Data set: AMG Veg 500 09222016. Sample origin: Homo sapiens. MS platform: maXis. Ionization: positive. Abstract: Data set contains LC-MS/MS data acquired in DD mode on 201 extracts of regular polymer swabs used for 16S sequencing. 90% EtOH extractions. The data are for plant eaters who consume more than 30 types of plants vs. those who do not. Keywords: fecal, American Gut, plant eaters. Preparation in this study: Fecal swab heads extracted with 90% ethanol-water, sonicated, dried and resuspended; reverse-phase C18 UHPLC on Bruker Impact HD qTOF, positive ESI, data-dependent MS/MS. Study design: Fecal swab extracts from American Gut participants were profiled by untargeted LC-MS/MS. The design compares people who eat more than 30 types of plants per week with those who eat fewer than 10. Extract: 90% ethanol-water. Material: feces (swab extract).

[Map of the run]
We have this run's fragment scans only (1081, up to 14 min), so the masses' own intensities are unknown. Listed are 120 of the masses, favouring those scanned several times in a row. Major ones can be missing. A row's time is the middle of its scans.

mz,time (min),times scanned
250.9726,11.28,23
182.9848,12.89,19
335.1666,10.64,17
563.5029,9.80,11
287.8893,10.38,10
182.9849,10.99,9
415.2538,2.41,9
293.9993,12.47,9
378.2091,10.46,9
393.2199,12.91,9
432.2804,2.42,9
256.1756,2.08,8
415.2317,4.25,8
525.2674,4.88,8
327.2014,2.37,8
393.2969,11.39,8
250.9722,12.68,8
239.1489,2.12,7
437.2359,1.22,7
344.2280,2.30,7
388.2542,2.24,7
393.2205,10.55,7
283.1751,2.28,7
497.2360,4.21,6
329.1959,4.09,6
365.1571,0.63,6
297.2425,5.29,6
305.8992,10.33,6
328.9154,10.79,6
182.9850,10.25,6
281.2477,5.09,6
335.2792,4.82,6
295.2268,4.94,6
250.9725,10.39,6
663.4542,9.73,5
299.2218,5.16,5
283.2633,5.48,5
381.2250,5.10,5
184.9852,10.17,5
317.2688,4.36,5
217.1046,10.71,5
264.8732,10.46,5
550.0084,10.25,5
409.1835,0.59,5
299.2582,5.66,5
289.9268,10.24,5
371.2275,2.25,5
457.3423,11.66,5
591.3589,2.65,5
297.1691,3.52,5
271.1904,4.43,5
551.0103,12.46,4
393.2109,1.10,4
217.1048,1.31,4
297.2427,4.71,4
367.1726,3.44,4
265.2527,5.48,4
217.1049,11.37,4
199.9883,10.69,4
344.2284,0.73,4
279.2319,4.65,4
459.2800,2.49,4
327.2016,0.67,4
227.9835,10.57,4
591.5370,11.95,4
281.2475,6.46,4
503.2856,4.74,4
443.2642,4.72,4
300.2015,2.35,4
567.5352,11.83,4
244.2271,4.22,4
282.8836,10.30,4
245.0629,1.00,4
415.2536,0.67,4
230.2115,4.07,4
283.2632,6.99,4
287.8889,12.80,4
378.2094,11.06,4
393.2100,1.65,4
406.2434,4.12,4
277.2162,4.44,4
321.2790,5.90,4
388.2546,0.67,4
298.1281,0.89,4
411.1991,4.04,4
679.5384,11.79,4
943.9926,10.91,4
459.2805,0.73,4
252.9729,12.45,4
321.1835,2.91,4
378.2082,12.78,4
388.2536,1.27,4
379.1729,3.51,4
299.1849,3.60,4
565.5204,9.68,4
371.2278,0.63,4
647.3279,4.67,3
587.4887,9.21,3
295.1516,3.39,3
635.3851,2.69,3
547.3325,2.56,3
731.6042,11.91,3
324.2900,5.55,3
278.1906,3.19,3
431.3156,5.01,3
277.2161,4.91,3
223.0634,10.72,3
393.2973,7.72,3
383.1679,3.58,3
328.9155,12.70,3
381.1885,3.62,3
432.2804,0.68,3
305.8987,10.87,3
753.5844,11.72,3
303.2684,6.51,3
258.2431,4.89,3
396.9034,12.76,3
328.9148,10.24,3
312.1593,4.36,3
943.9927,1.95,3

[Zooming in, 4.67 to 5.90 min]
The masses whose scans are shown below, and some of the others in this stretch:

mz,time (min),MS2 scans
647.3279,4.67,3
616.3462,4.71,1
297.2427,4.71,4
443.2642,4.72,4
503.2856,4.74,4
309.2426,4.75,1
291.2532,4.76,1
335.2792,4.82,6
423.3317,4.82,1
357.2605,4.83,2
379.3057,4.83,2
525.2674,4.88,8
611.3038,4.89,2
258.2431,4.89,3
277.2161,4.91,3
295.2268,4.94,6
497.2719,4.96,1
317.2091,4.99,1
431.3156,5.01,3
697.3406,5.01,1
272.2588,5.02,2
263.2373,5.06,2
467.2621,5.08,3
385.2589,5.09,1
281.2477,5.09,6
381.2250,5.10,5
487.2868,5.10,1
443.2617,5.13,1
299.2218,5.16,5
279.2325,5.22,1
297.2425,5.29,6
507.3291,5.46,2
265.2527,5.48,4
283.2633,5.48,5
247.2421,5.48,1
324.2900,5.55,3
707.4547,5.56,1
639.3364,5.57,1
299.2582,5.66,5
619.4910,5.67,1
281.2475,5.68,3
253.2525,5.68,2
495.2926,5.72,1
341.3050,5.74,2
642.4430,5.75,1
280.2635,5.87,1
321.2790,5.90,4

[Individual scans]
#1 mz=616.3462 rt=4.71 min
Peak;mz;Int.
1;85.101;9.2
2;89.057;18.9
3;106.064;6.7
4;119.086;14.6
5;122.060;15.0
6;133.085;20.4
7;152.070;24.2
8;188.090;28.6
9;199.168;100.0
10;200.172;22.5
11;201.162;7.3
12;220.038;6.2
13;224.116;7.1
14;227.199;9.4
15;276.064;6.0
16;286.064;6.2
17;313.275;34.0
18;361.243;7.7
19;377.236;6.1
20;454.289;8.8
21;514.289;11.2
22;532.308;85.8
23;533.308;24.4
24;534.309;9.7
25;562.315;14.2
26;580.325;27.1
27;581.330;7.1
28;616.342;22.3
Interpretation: Tentative composition C27H55NO12P+. (p = 0.58).
Fragment ions: 616.342 C27H55NO12P+ precursor | 533.308 C26H48NO8P+• | 514.289 C26H45NO7P+ | 313.275 C22H35N+• | 227.199 C14H27O2+ | 201.162 C15H21+ | 199.168 C12H23O2+ | 188.090 C8H14NO4+ | 152.070 C8H10NO2+ | 133.085 C6H13O3+ | 122.060 C7H8NO+ | 119.086 C9H11+ | 106.064 C7H8N+ | 85.101 C6H13+
Chance of each structure for C27H54NO12P [M+H]+: CCCCCCCCCCCCCCCC(=O)OCC(O)COP(=O)(O)OCCNCC1(O)OCC(O)C(O)C1O 0.23 | CCCCCCCCCCCCCCCC(=O)OC(CO)COP(=O)(O)OCCNCC1(O)OCC(O)C(O)C1O 0.06 | none of these 0.71

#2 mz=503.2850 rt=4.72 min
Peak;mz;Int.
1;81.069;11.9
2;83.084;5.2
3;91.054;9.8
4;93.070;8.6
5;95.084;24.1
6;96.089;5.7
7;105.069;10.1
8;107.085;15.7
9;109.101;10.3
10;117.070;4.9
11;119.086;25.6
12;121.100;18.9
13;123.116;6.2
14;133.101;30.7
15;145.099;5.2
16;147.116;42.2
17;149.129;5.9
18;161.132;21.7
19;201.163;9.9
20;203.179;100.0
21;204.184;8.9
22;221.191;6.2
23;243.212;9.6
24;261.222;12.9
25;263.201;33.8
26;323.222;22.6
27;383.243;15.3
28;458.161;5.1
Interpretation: Tentative composition C25H43O10+. This ion alone may not settle the call. (p = 0.73).
Fragment ions: 203.179 C15H23+ | 201.163 C15H21+ | 161.132 C12H17+ | 147.116 C11H15+ | 133.101 C10H13+ | 123.116 C9H15+ | 121.100 C9H13+ | 119.086 C9H11+ | 109.101 C8H13+ | 107.085 C8H11+ | 105.069 C8H9+ | 93.070 C7H9+ | 91.054 C7H7+ | 83.084 C6H11+ | 81.069 C6H9+

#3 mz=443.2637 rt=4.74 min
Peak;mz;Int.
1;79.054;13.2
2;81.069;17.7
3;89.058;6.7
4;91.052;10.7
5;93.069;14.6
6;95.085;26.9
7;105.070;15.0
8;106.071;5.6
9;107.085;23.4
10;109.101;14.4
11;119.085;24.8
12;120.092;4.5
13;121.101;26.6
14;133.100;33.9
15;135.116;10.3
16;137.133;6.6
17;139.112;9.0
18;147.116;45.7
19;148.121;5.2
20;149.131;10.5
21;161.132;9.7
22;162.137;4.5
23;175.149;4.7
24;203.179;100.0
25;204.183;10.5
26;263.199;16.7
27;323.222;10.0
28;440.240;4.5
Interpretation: Tentative composition C23H39O8+. (p = 0.56).
Fragment ions: 263.199 C17H27O2+ | 203.179 C15H23+ | 161.132 C12H17+ | 149.131 C11H17+ | 147.116 C11H15+ | 139.112 C9H15O+ | 135.116 C10H15+ | 133.100 C10H13+ | 121.101 C9H13+ | 119.085 C9H11+ | 109.101 C8H13+ | 107.085 C8H11+ | 105.070 C8H9+ | 95.085 C7H11+ | 93.069 C7H9+ | 81.069 C6H9+ | 79.054 C6H7+
Chance of each structure for C23H38O8 [M+H]+: Cochliobolin E, CC(=O)OCC1C2C(COC3OC(CO)C(O)C(O)C3O)=C(C)C1(C)CCC2C(C)C 0.11 | none of these 0.89

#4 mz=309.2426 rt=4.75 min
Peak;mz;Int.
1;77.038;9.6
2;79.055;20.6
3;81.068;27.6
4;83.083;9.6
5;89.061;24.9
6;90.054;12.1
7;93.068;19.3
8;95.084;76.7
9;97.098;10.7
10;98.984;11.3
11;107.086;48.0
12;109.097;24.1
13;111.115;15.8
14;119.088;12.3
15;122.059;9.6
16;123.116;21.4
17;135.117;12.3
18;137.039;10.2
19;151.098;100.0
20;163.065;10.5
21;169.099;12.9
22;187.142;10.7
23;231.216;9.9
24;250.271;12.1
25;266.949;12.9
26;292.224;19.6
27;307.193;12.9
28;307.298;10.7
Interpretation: Tentative composition C19H33O3+. Much of the strong signal is not assigned to this ion.

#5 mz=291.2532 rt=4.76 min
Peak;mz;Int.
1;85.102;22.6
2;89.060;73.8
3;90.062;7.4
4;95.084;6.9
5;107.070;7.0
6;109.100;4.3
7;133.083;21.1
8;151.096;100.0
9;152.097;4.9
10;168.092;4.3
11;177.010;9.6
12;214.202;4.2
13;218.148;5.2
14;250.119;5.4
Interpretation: Likely formula C16H34O4 ([M+H]+, ion C16H35O4+). (p = 0.89). Class: Organooxygen compounds. A better scan would help confirm this.
Fragment ions: 151.096 C6H15O4+ | 107.070 C4H11O3+ | 85.102 C6H13+
Chance of each structure for C16H34O4 [M+H]+: 2-[2-(2-decoxyethoxy)ethoxy]ethanol, CCCCCCCCCCOCCOCCOCCO 0.31 | none of these 0.69

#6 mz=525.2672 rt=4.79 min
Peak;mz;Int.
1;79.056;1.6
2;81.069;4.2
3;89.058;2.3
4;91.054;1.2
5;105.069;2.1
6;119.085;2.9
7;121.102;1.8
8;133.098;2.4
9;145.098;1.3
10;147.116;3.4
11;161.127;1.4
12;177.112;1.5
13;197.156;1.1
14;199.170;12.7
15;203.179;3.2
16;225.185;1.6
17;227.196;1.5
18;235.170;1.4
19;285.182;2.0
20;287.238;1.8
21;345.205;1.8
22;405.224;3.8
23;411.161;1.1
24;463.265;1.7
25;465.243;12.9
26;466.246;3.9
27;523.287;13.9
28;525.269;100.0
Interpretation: Neutral losses: C2H4O2 to 465.243. By mass alone: 147.116 C11H15+, 119.085 C9H11+, 91.054 C7H7+, 81.069 C6H9+. No confident formula. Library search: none.

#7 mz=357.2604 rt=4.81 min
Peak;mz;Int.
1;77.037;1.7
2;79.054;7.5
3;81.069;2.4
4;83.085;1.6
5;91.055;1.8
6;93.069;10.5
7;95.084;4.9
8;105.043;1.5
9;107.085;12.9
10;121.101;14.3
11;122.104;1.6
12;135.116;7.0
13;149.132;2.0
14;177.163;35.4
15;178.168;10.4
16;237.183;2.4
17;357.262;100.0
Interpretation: Likely formula C18H38O5 ([M+Na]+, ion C18H38NaO5+). This ion alone may not settle the call. (p = 0.86).
Fragment ions: 357.262 C18H38NaO5+ precursor | 177.163 C13H21+ | 149.132 C11H17+ | 135.116 C10H15+ | 121.101 C9H13+ | 107.085 C8H11+ | 93.069 C7H9+ | 83.085 C6H11+ | 81.069 C6H9+ | 79.054 C6H7+

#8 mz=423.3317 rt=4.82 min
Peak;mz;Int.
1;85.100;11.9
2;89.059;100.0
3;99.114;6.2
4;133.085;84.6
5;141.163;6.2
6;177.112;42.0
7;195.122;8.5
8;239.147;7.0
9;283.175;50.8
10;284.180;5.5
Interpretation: Tentatively CCCCCCCCCCOCCOCCOCCOCCOCCOCCO or a related isomer (C22H46O7, [M+H]+). (p = 0.62). Class: Organooxygen compounds.
Fragment ions: 239.147 C10H23O6+ | 195.122 C8H19O5+ | 177.112 C8H17O4+ | 141.163 C10H21+ | 133.085 C6H13O3+ | 89.059 C4H9O2+

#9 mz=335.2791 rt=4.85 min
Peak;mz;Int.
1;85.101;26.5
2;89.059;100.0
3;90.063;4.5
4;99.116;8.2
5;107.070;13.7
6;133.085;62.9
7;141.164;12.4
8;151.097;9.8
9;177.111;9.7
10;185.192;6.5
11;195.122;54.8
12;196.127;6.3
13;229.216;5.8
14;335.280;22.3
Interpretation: Elutes with scan 7, and together they fit one molecule, C18H38O5, as [M+Na]+ there and [M+H]+ here. Tentatively 2-[2-[2-(2-decoxyethoxy)ethoxy]ethoxy]ethanol, CCCCCCCCCCOCCOCCOCCOCCO or a related isomer (C18H38O5, [M+H]+). (p = 0.56).
Fragment ions: 335.280 C18H39O5+ precursor | 229.216 C14H29O2+ | 195.122 C8H19O5+ | 141.164 C10H21+ | 107.070 C4H11O3+ | 99.116 C7H15+ | 85.101 C6H13+

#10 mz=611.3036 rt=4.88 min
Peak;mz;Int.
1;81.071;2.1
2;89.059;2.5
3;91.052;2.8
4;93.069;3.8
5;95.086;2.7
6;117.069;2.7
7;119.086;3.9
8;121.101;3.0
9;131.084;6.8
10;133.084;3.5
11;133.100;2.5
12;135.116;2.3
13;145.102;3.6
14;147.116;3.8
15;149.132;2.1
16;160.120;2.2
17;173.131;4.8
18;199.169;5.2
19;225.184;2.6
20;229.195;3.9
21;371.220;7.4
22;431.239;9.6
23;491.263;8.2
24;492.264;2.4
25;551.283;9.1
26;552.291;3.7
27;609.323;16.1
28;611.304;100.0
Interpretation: Neutral losses: C6H12O6 to 431.239. By mass alone: 149.132 C11H17+, 147.116 C11H15+, 135.116 C10H15+, 133.100 C10H13+, 89.059 C4H9O2+. Possible markers: 89.059 (polyethylene glycol unit). No confident formula. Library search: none.

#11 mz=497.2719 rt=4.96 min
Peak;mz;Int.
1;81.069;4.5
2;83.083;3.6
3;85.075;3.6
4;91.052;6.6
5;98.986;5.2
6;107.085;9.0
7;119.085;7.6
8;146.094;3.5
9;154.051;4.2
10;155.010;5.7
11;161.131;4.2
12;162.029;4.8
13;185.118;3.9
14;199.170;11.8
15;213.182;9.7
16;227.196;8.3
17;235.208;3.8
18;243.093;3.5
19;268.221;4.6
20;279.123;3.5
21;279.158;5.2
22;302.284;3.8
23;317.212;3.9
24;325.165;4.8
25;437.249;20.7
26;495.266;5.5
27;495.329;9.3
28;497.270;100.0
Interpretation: Neutral losses: C2H4O2 to 437.249. By mass alone: 119.085 C9H11+, 107.085 C8H11+, 85.075 C4H9N2+. No confident formula. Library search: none.

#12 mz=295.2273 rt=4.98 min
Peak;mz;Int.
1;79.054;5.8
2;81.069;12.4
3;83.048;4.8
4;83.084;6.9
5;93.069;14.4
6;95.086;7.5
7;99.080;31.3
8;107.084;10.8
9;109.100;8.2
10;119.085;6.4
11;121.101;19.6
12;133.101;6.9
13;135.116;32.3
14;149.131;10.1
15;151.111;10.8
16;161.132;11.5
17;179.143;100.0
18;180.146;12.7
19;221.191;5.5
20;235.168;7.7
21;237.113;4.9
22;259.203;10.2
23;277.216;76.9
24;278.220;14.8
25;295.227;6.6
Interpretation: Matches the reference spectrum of FA 18:3;O: C18H30O3, ion [M+H]+.
Fragment ions: 295.227 C18H31O3+ precursor | 277.216 C18H29O2+ (H2O lost) | 235.168 C15H23O2+ (C3H8O lost) | 179.143 C12H19O+ | 161.132 C12H17+ | 151.111 C10H15O+ | 149.131 C11H17+ | 135.116 C10H15+ | 133.101 C10H13+ | 121.101 C9H13+ | 119.085 C9H11+ | 109.100 C8H13+ | 107.084 C8H11+ | 99.080 C6H11O+ | 93.069 C7H9+ | 83.084 C6H11+ | 81.069 C6H9+ | 79.054 C6H7+

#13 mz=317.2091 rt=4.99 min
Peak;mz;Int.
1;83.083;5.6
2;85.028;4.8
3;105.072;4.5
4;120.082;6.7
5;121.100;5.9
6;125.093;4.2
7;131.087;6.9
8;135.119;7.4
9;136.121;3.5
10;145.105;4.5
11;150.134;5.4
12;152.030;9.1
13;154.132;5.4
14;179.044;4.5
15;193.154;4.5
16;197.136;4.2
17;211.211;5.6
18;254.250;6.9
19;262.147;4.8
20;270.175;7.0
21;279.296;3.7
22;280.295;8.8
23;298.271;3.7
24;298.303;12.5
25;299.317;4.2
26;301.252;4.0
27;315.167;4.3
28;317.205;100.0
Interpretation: Comes out with scan 12, and together they fit one molecule, C18H30O3, as [M+H]+ there and [M+Na]+ here. Going by this scan only: By mass alone: 121.100 C9H13+, 85.028 C4H5O2+. No confident formula. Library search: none.

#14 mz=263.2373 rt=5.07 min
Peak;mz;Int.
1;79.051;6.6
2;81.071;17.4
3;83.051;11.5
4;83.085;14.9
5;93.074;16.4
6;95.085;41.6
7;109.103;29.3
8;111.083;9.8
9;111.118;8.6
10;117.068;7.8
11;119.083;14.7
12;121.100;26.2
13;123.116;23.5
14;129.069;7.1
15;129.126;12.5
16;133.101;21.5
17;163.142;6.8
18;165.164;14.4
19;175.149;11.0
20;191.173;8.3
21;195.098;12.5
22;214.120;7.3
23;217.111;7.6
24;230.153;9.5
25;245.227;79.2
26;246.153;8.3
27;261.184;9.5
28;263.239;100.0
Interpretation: Neutral losses: H2O to 245.227. By mass alone: 133.101 C10H13+, 95.085 C7H11+. No confident formula. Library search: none.

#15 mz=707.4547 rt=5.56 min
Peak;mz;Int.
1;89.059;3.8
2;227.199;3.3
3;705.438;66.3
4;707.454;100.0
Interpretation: Tentative composition C34H68NaO13+. This ion alone may not settle the call.

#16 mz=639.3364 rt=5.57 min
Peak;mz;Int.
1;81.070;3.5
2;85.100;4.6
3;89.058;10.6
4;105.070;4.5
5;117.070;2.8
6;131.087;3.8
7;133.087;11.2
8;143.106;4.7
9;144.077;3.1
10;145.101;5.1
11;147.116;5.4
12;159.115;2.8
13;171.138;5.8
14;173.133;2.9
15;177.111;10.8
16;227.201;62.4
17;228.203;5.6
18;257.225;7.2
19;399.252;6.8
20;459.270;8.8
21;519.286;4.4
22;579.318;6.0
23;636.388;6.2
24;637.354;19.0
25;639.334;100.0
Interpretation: Neutral losses: C6H12O6 to 459.270. By mass alone: 147.116 C11H15+, 143.106 C8H15O2+, 105.070 C8H9+, 85.100 C6H13+, 81.070 C6H9+. No confident formula. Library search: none.

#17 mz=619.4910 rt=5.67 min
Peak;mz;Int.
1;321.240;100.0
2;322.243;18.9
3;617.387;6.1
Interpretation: Tentative composition C36H68NaO6+. (p = 0.82).
Fragment ions: 321.240 C18H34NaO3+

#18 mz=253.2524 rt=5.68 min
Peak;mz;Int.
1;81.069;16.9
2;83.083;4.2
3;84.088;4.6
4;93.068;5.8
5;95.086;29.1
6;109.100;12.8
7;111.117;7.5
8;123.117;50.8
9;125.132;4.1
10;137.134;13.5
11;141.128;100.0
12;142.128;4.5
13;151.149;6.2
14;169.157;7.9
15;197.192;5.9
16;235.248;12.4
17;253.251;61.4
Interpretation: Tentative composition C17H33O+. The call may need more than this one scan.

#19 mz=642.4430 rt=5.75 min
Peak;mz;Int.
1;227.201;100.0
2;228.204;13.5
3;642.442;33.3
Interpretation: Tentatively CCCCCCCCCCCC(=O)OCCOCCOCCOCCOCCOCCOCCOCCOCCC(=O)O or a related isomer (C31H60O12, [M+NH4]+). (p = 0.51).
Fragment ions: 642.442 C31H64NO12+ precursor | 227.201 C14H27O2+
Chance of each structure for C31H60O12 [M+NH4]+: CCCCCCCCCCCC(=O)OCCOCCOCCOCCOCCOCCOCCOCCOCCC(=O)O 0.30 | CCCCCCCCCCCC(=O)OCCOCCOCCOCCOCCOCCOCCOCCOCC(=O)OC 0.18 | none of these 0.52

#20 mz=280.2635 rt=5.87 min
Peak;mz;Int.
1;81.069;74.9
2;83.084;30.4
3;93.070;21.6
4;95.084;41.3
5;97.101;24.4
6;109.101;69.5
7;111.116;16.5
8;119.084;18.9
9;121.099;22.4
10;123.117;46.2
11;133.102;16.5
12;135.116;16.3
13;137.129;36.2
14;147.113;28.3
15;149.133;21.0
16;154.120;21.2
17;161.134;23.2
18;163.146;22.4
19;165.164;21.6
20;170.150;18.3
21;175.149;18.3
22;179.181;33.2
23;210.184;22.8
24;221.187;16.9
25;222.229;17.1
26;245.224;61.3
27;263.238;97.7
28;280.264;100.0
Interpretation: Tentative composition C18H34NO+. The call may need more than this one scan.

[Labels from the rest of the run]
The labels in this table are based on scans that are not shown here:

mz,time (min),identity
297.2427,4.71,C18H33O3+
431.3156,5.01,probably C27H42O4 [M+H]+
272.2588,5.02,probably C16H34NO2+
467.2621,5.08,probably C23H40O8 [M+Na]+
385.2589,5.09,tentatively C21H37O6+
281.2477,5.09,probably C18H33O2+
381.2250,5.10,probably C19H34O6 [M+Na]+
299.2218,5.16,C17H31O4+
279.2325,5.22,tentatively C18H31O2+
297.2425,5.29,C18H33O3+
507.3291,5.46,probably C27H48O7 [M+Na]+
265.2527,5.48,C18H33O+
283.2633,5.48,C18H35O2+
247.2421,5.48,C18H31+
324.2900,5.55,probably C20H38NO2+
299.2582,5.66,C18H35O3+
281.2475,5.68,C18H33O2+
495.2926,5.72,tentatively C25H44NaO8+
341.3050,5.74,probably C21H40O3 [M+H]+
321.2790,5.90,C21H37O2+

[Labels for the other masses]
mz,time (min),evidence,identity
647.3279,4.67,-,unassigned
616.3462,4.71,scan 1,tentatively C27H55NO12P+
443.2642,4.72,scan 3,tentatively C23H39O8+
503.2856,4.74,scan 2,tentatively C25H43O10+
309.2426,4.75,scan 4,tentatively C19H33O3+ (the spectrum may be mixed)
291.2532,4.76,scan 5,probably C16H34O4 [M+H]+
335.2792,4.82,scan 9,"tentatively 2-[2-[2-(2-decoxyethoxy)ethoxy]ethoxy]ethanol or an isomer, C18H38O5 [M+H]+, usually a lab contaminant"
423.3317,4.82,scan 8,"tentatively CCCCCCCCCCOCCOCCOCCOCCOCCOCCO or an isomer, C22H46O7 [M+H]+, usually a lab contaminant"
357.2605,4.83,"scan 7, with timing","probably [M+Na]+ of the molecule that gives 335.2792 (C18H38O5), usually a lab contaminant"
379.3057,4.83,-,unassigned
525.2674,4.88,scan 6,unassigned
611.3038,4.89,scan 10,unassigned
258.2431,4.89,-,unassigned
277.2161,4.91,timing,probably [M+H-H2O]+ of the molecule that gives 295.2268 (putatively FA 18:3;O)
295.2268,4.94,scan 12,"putatively FA 18:3;O, C18H30O3 [M+H]+"
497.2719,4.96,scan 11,unassigned
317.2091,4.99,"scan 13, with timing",probably [M+Na]+ of the molecule that gives 295.2268 (putatively FA 18:3;O)
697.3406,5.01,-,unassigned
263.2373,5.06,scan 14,unassigned
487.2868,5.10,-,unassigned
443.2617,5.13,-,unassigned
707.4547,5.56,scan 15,tentatively C34H68NaO13+
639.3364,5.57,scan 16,unassigned
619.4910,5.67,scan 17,tentatively C36H68NaO6+
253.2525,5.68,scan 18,tentatively C17H33O+
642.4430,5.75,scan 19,"tentatively CCCCCCCCCCCC(=O)OCCOCCOCCOCCOCCOCCOCCOCCOCCC(=O)O or an isomer, C31H60O12 [M+NH4]+, usually a lab contaminant"
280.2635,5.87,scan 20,tentatively C18H34NO+

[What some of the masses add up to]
- At 4.82 min, 2 masses probably come from one molecule, tentatively 2-[2-[2-(2-decoxyethoxy)ethoxy]ethoxy]ethanol or an isomer (C18H38O5), usually a lab contaminant: 335.2792 [M+H]+ and 357.2605 [M+Na]+.
- At 4.94 min, 3 masses probably come from one molecule, putatively FA 18:3;O (C18H30O3): 295.2268 [M+H]+, 317.2091 [M+Na]+ and 277.2161 [M+H-H2O]+.